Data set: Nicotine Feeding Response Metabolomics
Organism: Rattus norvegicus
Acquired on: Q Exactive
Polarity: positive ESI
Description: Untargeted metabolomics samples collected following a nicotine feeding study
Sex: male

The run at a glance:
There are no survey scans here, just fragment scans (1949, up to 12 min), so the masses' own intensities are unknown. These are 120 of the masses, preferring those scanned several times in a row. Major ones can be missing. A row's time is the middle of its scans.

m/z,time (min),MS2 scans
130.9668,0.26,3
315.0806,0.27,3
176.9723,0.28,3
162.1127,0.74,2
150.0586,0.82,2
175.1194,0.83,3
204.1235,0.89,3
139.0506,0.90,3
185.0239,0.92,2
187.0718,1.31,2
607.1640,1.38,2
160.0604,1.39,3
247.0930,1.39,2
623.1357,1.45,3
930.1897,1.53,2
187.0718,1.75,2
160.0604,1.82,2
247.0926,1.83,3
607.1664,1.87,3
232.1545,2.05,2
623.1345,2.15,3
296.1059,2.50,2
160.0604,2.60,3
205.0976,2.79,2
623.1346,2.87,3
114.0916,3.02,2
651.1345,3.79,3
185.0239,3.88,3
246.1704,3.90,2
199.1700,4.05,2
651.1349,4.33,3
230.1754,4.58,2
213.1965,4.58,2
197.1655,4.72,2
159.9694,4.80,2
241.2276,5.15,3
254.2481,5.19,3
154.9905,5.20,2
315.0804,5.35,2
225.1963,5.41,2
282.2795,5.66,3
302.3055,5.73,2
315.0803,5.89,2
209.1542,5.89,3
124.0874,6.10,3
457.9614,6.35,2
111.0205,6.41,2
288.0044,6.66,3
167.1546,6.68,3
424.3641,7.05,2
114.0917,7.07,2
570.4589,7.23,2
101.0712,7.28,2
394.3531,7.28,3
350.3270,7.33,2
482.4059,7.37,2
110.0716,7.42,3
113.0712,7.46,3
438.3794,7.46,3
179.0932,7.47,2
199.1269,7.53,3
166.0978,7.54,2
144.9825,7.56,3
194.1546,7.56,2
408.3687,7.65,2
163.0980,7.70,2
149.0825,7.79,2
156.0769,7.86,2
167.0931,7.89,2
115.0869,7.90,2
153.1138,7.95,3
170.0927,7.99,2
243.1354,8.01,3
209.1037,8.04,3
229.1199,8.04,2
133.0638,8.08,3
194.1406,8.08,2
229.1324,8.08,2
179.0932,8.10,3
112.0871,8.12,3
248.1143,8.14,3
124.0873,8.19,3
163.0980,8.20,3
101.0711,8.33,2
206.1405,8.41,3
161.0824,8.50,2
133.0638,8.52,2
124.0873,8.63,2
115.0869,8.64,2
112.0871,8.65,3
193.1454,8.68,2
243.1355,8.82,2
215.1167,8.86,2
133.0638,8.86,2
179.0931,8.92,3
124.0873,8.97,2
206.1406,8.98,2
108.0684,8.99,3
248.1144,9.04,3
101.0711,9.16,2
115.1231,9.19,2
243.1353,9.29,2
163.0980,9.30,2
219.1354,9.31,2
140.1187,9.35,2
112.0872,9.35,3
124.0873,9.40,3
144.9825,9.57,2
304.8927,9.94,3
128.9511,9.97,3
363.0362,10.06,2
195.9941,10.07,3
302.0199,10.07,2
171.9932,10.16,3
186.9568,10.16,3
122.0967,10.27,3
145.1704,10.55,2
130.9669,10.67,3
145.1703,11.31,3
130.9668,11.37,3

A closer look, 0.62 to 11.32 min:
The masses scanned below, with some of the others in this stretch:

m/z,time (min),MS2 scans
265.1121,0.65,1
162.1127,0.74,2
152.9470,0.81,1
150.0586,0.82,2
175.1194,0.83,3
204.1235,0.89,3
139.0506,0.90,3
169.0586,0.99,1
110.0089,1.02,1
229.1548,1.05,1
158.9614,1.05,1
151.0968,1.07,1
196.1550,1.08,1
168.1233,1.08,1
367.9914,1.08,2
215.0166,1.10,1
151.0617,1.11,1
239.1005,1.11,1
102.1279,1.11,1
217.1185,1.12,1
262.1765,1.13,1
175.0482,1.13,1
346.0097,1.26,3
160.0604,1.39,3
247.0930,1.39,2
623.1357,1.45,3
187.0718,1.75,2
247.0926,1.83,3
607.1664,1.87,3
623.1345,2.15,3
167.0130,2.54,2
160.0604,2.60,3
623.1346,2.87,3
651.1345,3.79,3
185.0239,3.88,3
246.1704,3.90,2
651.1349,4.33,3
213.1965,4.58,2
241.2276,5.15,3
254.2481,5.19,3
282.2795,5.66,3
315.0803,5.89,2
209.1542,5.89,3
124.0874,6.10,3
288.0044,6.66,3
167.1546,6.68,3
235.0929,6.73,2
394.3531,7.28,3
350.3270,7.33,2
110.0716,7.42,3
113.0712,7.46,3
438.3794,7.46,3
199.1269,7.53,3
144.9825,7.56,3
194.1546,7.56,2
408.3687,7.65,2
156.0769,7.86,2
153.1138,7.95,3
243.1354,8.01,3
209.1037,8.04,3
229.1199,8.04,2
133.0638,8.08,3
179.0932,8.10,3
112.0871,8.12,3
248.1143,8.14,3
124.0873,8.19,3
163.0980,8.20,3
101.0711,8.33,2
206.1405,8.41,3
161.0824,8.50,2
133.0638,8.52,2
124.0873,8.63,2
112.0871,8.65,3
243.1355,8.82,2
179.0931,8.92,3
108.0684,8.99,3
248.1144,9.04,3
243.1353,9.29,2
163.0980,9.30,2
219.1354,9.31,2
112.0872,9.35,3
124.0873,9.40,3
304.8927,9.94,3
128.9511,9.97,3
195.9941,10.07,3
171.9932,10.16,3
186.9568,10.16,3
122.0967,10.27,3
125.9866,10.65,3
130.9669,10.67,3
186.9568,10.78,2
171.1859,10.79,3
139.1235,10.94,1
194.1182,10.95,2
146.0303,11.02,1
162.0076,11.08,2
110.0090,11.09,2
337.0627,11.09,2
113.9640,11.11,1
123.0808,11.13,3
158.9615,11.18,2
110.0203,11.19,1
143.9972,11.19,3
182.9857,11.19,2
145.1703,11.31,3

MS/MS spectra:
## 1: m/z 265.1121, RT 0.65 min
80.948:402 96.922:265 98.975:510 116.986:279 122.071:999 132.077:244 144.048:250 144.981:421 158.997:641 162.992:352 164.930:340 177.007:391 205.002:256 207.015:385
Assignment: Best ion formula, uncertain: C12H17N4OS+. Some main peaks are unassigned, so the spectrum may be mixed.

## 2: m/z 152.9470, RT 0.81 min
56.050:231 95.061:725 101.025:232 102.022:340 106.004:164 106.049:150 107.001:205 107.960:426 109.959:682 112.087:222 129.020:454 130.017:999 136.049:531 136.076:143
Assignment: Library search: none. No formula scored well.

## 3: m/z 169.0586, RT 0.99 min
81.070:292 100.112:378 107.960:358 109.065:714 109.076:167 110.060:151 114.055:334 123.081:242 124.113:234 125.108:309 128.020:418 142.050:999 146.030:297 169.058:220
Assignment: Best ion formula, uncertain: C5H10N2NaO3+. This scan alone may not settle the call. Some main peaks are unassigned, so the spectrum may be mixed.

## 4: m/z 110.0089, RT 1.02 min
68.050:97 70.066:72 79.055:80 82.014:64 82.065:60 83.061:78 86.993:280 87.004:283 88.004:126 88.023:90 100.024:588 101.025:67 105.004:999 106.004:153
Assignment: Probably not a sample metabolite as such: magnesium adduct ion, MgC3H4NO2+.

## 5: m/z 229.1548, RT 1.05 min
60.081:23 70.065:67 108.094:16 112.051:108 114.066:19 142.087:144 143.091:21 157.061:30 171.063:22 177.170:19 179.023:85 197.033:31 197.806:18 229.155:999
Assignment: Best ion formula, uncertain: C11H21N2O3+.

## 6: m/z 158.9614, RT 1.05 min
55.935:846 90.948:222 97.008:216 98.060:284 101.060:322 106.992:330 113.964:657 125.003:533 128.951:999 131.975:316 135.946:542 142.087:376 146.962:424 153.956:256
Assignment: Likely salt cluster ion.

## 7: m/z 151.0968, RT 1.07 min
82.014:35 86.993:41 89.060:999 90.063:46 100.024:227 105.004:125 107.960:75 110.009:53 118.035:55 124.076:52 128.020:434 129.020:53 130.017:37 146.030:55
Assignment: Likely Triethylene glycol, OCCOCCOCCO (C6H14O4, [M+H]+).
Peaks: 89.060 = C4H9O2+ (*CCOCCO)
Possible structures for C6H14O4 [M+H]+ (probability): 0.79 Triethylene glycol, OCCOCCOCCO; 0.21 something else

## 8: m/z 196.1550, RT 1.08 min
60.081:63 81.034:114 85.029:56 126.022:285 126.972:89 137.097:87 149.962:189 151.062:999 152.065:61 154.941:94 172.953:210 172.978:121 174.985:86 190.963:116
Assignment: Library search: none. No formula scored well. Fragments with one fitting formula: 60.081 C3H10N+.

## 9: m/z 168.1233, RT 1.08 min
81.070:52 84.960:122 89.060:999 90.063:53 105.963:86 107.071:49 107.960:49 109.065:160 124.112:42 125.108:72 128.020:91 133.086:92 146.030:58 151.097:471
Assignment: Appears at about the same time as scan 7, and the two masses fit one molecule, C6H14O4, as [M+H]+ there and [M+NH4]+ here. Likely Triethylene glycol, OCCOCCOCCO (C6H14O4, [M+NH4]+).
Peaks: 151.097 = C6H15O4+; 133.086 = C6H13O3+; 107.071 = C4H11O3+ (*OCCOCCO); 89.060 = C4H9O2+ (*CCOCCO)
Possible structures for C6H14O4 [M+NH4]+ (probability): 0.80 Triethylene glycol, OCCOCCOCCO; 0.20 something else

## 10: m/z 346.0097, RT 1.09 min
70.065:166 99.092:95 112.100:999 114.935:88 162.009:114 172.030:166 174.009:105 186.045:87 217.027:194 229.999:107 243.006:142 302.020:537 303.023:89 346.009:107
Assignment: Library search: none. No formula scored well. Neutral losses: CO2 to 302.020. Fragments with one fitting formula: 99.092 C5H11N2+, 70.065 C4H8N+. Possible markers: 70.065 (proline immonium).

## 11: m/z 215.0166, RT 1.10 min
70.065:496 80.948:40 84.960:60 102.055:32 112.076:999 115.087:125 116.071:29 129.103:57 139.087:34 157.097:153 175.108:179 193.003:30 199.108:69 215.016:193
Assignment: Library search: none. No formula scored well.

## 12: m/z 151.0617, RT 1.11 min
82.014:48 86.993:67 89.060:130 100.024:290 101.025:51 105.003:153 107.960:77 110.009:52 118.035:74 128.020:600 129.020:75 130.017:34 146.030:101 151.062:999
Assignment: Best ion formula, uncertain: C6H7N4O+. The call may need more than this one scan. Some main peaks are unassigned, so the spectrum may be mixed.

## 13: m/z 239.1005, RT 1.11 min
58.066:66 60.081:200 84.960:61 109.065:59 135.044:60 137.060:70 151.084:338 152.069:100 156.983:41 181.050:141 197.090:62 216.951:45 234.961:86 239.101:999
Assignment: [M+Na]+ of C9H16N2O4; best candidate, uncertain: 2,5-Bis(acetylamino)pentanoic acid, CC(=O)NCCCC(NC(C)=O)C(=O)O.
Peaks: 239.101 = C9H16N2NaO4+ precursor; 197.090 = C7H14N2NaO3+; 152.069 = C6H11NNaO2+; 151.084 = C6H12N2NaO+; 137.060 = C8H9O2+; 135.044 = C8H7O2+; 109.065 = C7H9O+; 60.081 = C3H10N+; 58.066 = C3H8N+
Possible structures for C9H16N2O4 [M+Na]+ (probability): 0.52 2,5-Bis(acetylamino)pentanoic acid, CC(=O)NCCCC(NC(C)=O)C(=O)O; 0.48 something else

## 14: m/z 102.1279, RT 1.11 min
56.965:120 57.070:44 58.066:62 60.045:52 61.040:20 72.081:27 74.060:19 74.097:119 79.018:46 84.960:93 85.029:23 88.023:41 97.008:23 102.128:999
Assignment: Likely formula C6H15N ([M+H]+, ion C6H16N+).

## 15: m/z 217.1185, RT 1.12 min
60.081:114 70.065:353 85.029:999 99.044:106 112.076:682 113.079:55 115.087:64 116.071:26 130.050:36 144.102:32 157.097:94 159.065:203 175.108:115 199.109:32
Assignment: Comes out with scan 13, and together they fit one molecule, C9H16N2O4, as [M+Na]+ there and [M+H]+ here. Level 3: C9H16N2O4 | [M+H]+ | 2,5-Bis(acetylamino)pentanoic acid or isomer | CC(=O)NCCCC(NC(C)=O)C(=O)O.
Peaks: 199.109 = C9H15N2O3+; 175.108 = C7H15N2O3+; 159.065 = C7H11O4+; 157.097 = C7H13N2O2+; 144.102 = C7H14NO2+; 116.071 = C5H10NO2+; 115.087 = C5H11N2O+; 112.076 = C6H10NO+; 85.029 = C4H5O2+; 70.065 = C4H8N+; 60.081 = C3H10N+

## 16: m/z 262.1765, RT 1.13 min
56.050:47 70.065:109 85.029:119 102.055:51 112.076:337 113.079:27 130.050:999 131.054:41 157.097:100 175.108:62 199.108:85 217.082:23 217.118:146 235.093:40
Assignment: Best ion formula, uncertain: C11H24N3O4+. This ion alone may not settle the call.
Peaks: 217.118 = C9H17N2O4+; 199.108 = C9H15N2O3+; 175.108 = C7H15N2O3+; 157.097 = C7H13N2O2+; 130.050 = C5H8NO3+; 112.076 = C6H10NO+; 102.055 = C4H8NO2+; 85.029 = C4H5O2+; 70.065 = C4H8N+; 56.050 = C3H6N+

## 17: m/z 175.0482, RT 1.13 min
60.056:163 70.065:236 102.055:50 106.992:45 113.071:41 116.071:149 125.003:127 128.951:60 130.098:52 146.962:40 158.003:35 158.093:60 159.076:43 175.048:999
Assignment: The ion is C7H8N2NaO2+. This ion alone may not settle the call.

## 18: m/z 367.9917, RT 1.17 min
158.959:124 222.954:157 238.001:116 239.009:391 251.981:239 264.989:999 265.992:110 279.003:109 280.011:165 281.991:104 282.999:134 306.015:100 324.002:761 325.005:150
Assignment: Likely metal adduct ion.

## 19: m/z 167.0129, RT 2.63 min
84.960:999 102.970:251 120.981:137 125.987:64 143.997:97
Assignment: Likely inorganic or metal-containing ion.

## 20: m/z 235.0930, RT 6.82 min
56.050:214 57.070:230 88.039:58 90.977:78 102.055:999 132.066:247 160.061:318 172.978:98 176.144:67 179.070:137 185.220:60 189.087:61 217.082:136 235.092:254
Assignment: [M+H]+ of C8H14N2O6; best candidate, uncertain: Ethylenediaminetriacetic acid, O=C(O)CNCCN(CC(=O)O)CC(=O)O. Likely class: Carboxylic acids and derivatives.
Peaks: 235.092 = C8H15N2O6+ precursor; 217.082 = C8H13N2O5+; 189.087 = C7H13N2O4+; 160.061 = C6H10NO4+; 132.066 = C5H10NO3+; 102.055 = C4H8NO2+; 88.039 = C3H6NO2+; 57.070 = C4H9+; 56.050 = C3H6N+
Possible structures for C8H14N2O6 [M+H]+ (probability): 0.64 Ethylenediaminetriacetic acid, O=C(O)CNCCN(CC(=O)O)CC(=O)O; 0.36 something else

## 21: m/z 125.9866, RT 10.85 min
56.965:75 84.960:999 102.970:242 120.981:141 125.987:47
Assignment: Probably not a sample metabolite as such: calcium adduct ion, CaC3H4NO2+.

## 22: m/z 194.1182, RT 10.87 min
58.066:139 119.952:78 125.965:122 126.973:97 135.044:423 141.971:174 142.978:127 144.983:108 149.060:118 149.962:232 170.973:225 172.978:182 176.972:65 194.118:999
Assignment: Best ion formula, uncertain: C11H16NO2+. This scan alone may not settle the call.

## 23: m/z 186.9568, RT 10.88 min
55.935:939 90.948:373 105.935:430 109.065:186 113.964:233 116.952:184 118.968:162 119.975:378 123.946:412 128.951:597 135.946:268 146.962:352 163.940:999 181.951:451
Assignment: Likely inorganic or metal-containing ion.

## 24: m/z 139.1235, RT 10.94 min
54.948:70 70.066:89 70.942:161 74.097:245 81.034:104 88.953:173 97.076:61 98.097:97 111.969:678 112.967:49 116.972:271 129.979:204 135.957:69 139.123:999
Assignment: Best ion formula, uncertain: C8H15N2+. The call may need more than this one scan. Some main peaks are unassigned, so the spectrum may be mixed.

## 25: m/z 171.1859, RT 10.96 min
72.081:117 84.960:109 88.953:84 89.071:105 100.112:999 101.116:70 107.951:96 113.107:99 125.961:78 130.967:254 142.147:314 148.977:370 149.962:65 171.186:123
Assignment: Likely formula C10H22N2 ([M+H]+, ion C10H23N2+).
Peaks: 171.186 = C10H23N2+ precursor; 113.107 = C6H13N2+; 100.112 = C6H14N+; 72.081 = C4H10N+

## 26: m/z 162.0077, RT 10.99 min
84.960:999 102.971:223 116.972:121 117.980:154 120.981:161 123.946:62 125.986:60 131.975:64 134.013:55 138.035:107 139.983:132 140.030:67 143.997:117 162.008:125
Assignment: Likely inorganic or metal-containing ion.

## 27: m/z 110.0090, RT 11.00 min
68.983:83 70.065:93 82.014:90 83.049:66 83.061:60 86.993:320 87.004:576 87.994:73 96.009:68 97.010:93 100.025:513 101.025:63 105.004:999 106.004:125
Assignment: Probably not a sample metabolite as such: magnesium adduct ion, MgC3H4NO2+.

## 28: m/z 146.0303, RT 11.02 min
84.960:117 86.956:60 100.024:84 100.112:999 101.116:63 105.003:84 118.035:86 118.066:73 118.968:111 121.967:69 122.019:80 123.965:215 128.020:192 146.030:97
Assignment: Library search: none. No formula scored well. Neutral losses: H2O to 128.020.

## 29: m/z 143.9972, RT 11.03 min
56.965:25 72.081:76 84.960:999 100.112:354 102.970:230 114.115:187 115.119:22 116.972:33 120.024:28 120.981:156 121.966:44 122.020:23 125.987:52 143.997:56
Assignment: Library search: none. No formula scored well.

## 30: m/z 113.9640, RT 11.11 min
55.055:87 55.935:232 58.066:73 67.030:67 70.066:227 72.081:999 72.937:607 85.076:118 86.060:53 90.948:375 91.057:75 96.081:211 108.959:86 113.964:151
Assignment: Probably not a sample metabolite as such: iron adduct ion, FeC2H4NO+. This scan alone may not settle the call.

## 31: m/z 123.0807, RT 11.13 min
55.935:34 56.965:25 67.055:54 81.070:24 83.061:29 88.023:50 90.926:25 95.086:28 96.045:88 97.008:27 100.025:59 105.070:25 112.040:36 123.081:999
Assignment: Likely formula C8H10O ([M+H]+, ion C8H11O+).

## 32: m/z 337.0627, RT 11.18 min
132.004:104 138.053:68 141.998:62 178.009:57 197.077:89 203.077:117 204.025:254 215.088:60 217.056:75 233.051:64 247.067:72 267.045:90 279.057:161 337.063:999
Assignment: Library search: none. Candidate ion formulas, none certain: C9H13N4O10+, score 0.25.

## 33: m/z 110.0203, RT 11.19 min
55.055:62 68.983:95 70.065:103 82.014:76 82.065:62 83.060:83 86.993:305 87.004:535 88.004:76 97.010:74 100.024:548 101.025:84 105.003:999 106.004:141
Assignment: Likely inorganic or metal-containing ion.

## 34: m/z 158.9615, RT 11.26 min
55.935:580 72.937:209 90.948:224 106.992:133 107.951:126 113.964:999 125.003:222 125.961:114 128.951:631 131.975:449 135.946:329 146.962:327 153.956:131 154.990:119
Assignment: Likely salt cluster ion.

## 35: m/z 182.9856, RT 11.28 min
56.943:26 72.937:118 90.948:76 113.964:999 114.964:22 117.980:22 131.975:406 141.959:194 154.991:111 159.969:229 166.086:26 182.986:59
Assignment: Likely inorganic or metal-containing ion.

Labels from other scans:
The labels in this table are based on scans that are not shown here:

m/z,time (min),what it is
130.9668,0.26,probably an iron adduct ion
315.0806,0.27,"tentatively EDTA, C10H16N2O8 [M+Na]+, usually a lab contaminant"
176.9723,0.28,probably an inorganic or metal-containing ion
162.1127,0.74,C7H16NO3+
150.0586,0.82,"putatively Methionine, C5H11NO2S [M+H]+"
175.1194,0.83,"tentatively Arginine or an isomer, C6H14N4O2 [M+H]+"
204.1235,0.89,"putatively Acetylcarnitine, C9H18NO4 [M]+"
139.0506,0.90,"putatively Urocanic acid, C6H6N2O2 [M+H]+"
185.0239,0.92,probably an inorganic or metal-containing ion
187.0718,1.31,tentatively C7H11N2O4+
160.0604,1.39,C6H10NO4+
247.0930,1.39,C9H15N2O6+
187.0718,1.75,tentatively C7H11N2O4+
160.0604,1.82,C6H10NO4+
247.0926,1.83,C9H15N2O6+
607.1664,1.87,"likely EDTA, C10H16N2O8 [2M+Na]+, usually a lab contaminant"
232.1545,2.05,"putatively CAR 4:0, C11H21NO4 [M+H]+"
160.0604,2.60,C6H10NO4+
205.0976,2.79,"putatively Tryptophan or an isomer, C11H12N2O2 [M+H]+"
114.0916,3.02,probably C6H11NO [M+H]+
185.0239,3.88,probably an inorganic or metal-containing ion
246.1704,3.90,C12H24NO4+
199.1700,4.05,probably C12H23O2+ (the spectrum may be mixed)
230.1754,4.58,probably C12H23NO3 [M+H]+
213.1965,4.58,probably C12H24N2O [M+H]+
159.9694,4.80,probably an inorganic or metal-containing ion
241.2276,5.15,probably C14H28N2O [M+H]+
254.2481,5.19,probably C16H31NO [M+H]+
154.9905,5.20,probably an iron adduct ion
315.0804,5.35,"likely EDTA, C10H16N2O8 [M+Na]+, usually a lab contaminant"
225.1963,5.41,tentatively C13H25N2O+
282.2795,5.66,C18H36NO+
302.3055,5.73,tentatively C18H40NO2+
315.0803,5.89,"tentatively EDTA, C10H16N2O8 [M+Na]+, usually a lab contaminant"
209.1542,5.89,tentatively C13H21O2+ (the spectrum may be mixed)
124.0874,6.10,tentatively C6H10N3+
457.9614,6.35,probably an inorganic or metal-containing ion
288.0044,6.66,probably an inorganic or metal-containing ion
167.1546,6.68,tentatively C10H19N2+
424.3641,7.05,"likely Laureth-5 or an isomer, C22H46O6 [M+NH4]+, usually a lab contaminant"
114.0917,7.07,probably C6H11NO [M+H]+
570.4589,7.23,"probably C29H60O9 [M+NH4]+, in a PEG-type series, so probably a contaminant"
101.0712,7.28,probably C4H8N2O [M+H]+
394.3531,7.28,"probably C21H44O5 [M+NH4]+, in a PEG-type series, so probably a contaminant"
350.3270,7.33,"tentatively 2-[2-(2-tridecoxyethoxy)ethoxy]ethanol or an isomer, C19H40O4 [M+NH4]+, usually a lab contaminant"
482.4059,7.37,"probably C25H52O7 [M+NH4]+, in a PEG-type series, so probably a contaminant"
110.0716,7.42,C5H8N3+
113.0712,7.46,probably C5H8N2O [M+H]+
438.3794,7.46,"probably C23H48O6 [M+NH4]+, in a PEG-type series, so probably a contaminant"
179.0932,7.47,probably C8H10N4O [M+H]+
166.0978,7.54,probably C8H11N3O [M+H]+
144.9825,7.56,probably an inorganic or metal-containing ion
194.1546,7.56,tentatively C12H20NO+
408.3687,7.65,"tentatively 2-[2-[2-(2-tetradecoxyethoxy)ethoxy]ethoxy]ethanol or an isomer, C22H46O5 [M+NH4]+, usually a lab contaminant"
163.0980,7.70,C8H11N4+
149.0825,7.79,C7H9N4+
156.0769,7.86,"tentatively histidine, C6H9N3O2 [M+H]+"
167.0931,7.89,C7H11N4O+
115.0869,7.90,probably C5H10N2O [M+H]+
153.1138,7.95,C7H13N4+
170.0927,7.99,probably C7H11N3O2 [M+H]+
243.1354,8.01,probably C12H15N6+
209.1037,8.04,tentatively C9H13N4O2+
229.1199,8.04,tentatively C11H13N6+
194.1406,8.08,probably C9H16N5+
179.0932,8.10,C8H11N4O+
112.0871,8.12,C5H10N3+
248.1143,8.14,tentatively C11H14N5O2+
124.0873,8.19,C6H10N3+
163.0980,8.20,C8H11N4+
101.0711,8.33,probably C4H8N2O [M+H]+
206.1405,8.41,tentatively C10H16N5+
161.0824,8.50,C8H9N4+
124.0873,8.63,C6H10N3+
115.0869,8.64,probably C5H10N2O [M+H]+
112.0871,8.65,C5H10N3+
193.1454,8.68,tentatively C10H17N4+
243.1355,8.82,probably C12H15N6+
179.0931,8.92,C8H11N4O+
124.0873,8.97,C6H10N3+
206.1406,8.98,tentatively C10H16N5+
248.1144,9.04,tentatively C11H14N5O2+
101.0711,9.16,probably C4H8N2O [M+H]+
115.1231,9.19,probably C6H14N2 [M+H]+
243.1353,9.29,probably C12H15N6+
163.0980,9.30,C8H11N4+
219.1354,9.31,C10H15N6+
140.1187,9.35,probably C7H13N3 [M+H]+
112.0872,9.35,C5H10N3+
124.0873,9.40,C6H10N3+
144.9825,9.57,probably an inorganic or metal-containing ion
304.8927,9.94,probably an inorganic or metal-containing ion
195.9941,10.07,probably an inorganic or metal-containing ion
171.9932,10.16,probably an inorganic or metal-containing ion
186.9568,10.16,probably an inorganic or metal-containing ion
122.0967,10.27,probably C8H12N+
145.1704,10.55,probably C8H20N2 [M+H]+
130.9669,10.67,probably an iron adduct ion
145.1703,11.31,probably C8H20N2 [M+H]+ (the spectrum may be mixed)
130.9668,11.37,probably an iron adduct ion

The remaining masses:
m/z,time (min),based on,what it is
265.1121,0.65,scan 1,tentatively C12H17N4OS+ (the spectrum may be mixed)
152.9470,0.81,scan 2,not assigned
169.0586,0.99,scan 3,tentatively C5H10N2NaO3+ (the spectrum may be mixed)
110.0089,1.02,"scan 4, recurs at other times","probably a magnesium adduct ion (perhaps background, or a peak's tail)"
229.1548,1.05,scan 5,tentatively C11H21N2O3+
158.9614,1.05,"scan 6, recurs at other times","probably a salt cluster ion (perhaps background, or a peak's tail)"
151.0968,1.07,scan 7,"likely Triethylene glycol, C6H14O4 [M+H]+, usually a lab contaminant"
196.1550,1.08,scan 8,not assigned
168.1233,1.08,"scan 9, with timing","probably [M+NH4]+ of the molecule that gives 151.0968 (likely Triethylene glycol), usually a lab contaminant"
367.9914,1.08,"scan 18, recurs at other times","probably a metal adduct ion (perhaps background, or a peak's tail)"
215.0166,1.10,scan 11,not assigned
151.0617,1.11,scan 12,tentatively C6H7N4O+ (the spectrum may be mixed)
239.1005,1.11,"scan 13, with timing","probably [M+Na]+ of the molecule that gives 217.1185 (tentatively 2,5-Bis(acetylamino)pentanoic acid or an isomer)"
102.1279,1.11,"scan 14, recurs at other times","probably C6H15N [M+H]+ (perhaps background, or a peak's tail)"
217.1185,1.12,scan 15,"tentatively 2,5-Bis(acetylamino)pentanoic acid or an isomer, C9H16N2O4 [M+H]+"
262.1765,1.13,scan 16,tentatively C11H24N3O4+
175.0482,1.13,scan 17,probably C7H8N2NaO2+
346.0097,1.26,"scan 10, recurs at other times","not assigned (perhaps background, or a peak's tail)"
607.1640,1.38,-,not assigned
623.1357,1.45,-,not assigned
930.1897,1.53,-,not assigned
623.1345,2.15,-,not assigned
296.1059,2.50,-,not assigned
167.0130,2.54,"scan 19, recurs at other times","probably an inorganic or metal-containing ion (perhaps background, or a peak's tail)"
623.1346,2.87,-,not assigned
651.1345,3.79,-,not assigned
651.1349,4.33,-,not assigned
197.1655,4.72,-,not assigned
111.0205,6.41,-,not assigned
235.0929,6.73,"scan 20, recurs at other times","tentatively Ethylenediaminetriacetic acid, C8H14N2O6 [M+H]+ (perhaps background, or a peak's tail)"
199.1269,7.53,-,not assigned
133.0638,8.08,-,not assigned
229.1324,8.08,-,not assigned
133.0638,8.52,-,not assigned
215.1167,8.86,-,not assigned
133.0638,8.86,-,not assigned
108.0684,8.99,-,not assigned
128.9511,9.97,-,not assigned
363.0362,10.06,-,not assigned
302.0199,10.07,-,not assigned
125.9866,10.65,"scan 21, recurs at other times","probably a calcium adduct ion (perhaps background, or a peak's tail)"
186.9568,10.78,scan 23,probably an inorganic or metal-containing ion
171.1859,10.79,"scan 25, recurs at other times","probably C10H22N2 [M+H]+ (perhaps background, or a peak's tail)"
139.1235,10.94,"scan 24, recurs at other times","tentatively C8H15N2+ (the spectrum may be mixed) (perhaps background, or a peak's tail)"
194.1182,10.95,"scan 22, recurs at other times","tentatively C11H16NO2+ (perhaps background, or a peak's tail)"
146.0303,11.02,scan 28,not assigned
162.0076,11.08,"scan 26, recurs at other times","probably an inorganic or metal-containing ion (perhaps background, or a peak's tail)"
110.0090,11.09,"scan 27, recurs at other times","probably a magnesium adduct ion (perhaps background, or a peak's tail)"
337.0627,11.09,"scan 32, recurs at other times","not assigned (perhaps background, or a peak's tail)"
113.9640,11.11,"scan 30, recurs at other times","probably an iron adduct ion (perhaps background, or a peak's tail)"
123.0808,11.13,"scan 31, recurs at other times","probably C8H10O [M+H]+ (perhaps background, or a peak's tail)"
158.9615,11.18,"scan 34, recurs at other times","probably a salt cluster ion (perhaps background, or a peak's tail)"
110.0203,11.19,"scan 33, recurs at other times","probably an inorganic or metal-containing ion (perhaps background, or a peak's tail)"
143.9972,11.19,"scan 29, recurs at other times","not assigned (perhaps background, or a peak's tail)"
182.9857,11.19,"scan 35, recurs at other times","probably an inorganic or metal-containing ion (perhaps background, or a peak's tail)"

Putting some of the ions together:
- At 1.07 min, 2 masses probably come from one molecule, likely Triethylene glycol (C6H14O4), usually a lab contaminant: 151.0968 [M+H]+ and 168.1233 [M+NH4]+.
- At 1.12 min, 2 masses probably come from one molecule, tentatively 2,5-Bis(acetylamino)pentanoic acid or an isomer (C9H16N2O4): 217.1185 [M+H]+ and 239.1005 [M+Na]+.